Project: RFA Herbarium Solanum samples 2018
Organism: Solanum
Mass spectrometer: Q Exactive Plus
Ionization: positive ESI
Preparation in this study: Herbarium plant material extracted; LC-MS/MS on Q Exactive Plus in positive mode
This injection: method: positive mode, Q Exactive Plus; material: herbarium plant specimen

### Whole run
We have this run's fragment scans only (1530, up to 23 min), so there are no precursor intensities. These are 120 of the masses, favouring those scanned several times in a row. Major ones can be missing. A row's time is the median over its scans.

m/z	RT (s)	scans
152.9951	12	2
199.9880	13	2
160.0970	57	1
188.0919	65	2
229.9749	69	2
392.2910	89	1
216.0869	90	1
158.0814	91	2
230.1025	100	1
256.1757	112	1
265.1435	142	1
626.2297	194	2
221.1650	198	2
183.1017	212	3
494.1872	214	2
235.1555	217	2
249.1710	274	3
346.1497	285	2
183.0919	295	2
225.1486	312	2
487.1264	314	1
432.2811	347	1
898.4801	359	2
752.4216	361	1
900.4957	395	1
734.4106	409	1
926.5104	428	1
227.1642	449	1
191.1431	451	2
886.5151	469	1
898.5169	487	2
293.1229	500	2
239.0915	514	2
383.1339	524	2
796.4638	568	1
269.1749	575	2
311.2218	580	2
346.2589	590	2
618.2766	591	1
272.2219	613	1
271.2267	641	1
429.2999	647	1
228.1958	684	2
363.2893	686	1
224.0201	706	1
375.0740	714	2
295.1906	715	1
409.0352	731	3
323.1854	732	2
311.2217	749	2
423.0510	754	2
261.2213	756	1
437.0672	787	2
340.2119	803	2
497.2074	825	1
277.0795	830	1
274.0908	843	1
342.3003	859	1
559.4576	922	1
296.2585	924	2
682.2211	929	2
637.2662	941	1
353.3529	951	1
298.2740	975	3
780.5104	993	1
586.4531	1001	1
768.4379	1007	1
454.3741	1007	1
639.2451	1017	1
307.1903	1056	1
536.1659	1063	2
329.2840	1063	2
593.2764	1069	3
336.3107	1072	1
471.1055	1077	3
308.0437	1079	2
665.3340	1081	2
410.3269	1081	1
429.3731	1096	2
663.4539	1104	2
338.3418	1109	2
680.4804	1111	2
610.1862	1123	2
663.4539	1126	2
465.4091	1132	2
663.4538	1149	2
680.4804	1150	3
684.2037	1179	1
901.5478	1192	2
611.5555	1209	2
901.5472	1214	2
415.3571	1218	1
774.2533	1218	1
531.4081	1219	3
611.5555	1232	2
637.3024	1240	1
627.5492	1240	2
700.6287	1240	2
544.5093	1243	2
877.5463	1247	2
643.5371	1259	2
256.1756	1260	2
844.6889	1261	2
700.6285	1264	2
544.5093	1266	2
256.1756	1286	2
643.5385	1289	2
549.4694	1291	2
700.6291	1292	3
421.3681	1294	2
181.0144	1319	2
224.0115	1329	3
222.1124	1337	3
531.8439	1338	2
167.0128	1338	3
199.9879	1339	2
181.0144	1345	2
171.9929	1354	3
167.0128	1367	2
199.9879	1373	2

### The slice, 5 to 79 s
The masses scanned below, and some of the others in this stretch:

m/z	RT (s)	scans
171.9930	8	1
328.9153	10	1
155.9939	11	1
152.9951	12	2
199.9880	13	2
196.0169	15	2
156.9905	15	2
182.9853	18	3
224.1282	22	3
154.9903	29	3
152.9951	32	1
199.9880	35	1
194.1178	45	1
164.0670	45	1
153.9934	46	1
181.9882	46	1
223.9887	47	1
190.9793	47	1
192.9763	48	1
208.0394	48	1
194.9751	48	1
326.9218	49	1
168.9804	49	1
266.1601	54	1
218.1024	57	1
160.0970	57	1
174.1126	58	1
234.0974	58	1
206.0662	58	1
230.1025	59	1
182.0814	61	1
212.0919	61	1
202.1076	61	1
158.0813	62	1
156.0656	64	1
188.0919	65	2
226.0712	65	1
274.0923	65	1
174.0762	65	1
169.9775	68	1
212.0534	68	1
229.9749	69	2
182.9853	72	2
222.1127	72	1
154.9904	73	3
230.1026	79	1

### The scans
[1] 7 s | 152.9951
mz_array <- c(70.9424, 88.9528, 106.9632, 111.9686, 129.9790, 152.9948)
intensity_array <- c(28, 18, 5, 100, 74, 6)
Likely inorganic or metal-containing ion. (p = 0.80)

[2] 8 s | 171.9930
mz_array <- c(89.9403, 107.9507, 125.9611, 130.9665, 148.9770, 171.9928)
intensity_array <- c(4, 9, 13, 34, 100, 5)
Likely inorganic or metal-containing ion. (p = 0.80)

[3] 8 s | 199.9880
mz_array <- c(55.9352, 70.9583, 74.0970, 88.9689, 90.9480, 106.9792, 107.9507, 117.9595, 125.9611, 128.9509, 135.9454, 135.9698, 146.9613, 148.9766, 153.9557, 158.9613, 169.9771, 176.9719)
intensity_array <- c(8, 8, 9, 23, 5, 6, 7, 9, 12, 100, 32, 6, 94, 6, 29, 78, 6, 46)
Likely inorganic or metal-containing ion. (p = 0.80)

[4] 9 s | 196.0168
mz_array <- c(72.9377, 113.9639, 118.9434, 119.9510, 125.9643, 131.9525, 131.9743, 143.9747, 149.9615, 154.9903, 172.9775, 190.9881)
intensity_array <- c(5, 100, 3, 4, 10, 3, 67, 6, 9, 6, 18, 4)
Likely inorganic or metal-containing ion. (p = 0.80)

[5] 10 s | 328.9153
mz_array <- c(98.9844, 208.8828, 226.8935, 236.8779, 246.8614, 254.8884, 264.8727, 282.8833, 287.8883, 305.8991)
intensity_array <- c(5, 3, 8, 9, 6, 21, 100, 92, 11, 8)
Likely inorganic or metal-containing ion. (p = 0.80)

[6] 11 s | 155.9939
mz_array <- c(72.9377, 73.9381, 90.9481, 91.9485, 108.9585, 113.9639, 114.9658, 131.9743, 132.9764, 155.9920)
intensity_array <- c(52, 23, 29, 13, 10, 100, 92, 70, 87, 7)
Likely inorganic or metal-containing ion. (p = 0.80)

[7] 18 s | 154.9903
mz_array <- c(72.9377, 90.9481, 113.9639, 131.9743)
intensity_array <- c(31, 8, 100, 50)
Likely inorganic or metal-containing ion. (p = 0.80)

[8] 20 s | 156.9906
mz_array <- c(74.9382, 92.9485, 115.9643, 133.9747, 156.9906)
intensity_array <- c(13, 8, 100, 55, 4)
Likely inorganic or metal-containing ion. (p = 0.80)

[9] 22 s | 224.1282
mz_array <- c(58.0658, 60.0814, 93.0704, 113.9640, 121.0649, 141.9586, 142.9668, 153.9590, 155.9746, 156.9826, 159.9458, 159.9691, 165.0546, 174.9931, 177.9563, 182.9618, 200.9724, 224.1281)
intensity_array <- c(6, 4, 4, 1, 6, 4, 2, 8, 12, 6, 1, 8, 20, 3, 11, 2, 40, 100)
Tentative composition C12H18NO3+.

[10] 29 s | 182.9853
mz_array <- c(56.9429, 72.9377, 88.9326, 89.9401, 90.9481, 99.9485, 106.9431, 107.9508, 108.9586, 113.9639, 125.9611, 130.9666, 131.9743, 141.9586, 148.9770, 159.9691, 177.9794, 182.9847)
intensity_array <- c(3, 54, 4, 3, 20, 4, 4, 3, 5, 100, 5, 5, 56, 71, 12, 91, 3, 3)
Likely inorganic or metal-containing ion. (p = 0.80)

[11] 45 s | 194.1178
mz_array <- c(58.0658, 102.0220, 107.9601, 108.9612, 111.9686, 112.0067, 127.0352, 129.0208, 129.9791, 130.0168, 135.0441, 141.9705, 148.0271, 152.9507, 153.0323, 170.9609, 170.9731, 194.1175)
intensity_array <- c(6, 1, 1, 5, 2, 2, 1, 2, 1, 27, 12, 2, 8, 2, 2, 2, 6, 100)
Tentative composition C11H16NO2+.

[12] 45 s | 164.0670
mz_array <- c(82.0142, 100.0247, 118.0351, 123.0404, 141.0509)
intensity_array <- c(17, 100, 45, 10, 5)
Reads as magnesium adduct ion (MgC6H10N3O+). (p = 0.56)

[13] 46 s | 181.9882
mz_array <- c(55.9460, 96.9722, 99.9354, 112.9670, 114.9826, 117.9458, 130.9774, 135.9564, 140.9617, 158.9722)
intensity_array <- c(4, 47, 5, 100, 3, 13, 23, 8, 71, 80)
Likely inorganic or metal-containing ion. (p = 0.80)

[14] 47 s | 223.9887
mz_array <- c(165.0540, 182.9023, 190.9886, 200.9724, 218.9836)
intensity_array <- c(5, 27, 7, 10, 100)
Likely inorganic or metal-containing ion. (p = 0.80)

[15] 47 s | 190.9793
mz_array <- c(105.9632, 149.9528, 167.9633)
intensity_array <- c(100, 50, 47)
Likely inorganic or metal-containing ion. (p = 0.80)

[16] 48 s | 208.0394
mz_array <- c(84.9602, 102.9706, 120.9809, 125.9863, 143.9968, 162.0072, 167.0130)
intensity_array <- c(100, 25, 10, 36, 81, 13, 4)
Reads as calcium adduct ion (CaC7H10N3O2+). (p = 0.80)

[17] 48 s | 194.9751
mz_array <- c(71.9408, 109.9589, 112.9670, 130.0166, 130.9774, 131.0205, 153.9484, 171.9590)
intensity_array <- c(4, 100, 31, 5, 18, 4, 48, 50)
Likely inorganic or metal-containing ion. (p = 0.80)

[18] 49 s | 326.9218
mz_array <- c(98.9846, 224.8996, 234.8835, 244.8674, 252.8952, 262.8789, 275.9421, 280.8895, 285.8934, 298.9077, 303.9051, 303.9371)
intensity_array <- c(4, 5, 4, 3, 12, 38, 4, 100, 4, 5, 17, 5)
Likely inorganic or metal-containing ion. (p = 0.80)

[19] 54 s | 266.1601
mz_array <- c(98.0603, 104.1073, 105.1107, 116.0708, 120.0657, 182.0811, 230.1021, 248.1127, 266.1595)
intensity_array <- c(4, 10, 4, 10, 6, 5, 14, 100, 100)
Tentative composition C11H24NO6+. The call may need more than this one scan.

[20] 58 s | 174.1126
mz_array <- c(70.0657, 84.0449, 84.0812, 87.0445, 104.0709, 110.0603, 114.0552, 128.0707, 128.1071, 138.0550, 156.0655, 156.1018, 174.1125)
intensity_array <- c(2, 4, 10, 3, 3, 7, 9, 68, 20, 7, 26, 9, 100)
Likely formula C8H15NO3 ([M+H]+, ion C8H16NO3+). (p = 0.89). Likely class: Carboxylic acids and derivatives.
Annotated peaks:
- 174.1125 C8H16NO3+ precursor
- 156.1018 C8H14NO2+ loss of H2O
- 128.1071 C7H14NO+ loss of CH2O2
- 128.0707 C6H10NO2+ loss of C2H6O
- 114.0552 C5H8NO2+ loss of C3H8O
- 110.0603 C6H8NO+
- 87.0445 C4H7O2+ loss of C4H9NO
- 84.0812 C5H10N+ loss of C3H6O3
- 84.0449 C4H6NO+ loss of C4H10O2

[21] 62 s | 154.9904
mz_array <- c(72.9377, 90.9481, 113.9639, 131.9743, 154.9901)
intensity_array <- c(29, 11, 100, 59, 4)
Likely inorganic or metal-containing ion. (p = 0.80)

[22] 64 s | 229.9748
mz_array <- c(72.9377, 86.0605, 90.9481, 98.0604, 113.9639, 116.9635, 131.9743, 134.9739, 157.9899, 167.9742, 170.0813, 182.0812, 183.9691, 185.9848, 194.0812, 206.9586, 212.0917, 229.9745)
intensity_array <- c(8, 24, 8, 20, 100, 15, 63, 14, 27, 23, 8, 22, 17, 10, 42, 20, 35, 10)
Likely inorganic or metal-containing ion. (p = 0.80)

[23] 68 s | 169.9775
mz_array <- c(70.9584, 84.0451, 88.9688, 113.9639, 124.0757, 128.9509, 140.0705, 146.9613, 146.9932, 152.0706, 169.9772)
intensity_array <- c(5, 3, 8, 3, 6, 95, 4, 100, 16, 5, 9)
Likely inorganic or metal-containing ion. (p = 0.80)

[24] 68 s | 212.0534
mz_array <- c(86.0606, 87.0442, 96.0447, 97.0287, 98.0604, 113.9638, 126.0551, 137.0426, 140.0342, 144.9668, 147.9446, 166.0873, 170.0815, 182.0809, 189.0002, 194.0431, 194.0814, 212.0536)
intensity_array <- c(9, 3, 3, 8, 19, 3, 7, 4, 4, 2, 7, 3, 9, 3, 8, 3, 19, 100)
Tentative composition C7H11NNaO5+. Another ion of the same compound would help confirm this.

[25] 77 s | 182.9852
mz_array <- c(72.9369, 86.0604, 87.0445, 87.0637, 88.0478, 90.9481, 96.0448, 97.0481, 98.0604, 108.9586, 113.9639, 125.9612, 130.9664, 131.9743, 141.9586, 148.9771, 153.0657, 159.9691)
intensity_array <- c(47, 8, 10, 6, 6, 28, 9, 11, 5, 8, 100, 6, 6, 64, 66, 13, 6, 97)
Likely inorganic or metal-containing ion. (p = 0.80)

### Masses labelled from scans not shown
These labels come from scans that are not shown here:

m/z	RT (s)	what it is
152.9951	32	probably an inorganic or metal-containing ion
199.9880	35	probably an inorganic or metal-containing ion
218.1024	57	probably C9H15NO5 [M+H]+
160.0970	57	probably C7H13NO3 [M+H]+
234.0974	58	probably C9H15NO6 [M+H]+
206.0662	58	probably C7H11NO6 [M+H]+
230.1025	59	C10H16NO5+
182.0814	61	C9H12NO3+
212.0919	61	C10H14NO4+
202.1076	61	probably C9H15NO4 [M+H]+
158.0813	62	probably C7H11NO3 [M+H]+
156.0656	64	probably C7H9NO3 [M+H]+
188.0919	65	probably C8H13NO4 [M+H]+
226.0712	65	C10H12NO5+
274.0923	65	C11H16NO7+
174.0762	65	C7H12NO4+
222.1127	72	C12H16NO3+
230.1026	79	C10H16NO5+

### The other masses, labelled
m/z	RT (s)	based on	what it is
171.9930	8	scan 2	probably an inorganic or metal-containing ion
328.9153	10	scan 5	probably an inorganic or metal-containing ion
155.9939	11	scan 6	probably an inorganic or metal-containing ion
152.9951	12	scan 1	probably an inorganic or metal-containing ion
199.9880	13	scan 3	probably an inorganic or metal-containing ion
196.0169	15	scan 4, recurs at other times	probably an inorganic or metal-containing ion (perhaps background, or a peak's tail)
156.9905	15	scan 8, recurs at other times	probably an inorganic or metal-containing ion (perhaps background, or a peak's tail)
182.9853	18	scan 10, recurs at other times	probably an inorganic or metal-containing ion (perhaps background, or a peak's tail)
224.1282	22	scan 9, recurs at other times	tentatively C12H18NO3+ (perhaps background, or a peak's tail)
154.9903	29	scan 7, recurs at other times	probably an inorganic or metal-containing ion (perhaps background, or a peak's tail)
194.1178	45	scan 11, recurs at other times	tentatively C11H16NO2+ (perhaps background, or a peak's tail)
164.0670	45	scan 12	probably a magnesium adduct ion
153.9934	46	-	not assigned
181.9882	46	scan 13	probably an inorganic or metal-containing ion
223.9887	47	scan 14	probably an inorganic or metal-containing ion
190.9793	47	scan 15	probably an inorganic or metal-containing ion
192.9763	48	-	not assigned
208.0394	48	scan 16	probably a calcium adduct ion
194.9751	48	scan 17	probably an inorganic or metal-containing ion
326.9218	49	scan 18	probably an inorganic or metal-containing ion
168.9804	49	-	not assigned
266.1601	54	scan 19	tentatively C11H24NO6+
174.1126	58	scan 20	probably C8H15NO3 [M+H]+
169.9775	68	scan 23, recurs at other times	probably an inorganic or metal-containing ion (perhaps background, or a peak's tail)
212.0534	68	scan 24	tentatively C7H11NNaO5+
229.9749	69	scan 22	probably an inorganic or metal-containing ion
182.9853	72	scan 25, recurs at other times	probably an inorganic or metal-containing ion (perhaps background, or a peak's tail)
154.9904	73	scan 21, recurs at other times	probably an inorganic or metal-containing ion (perhaps background, or a peak's tail)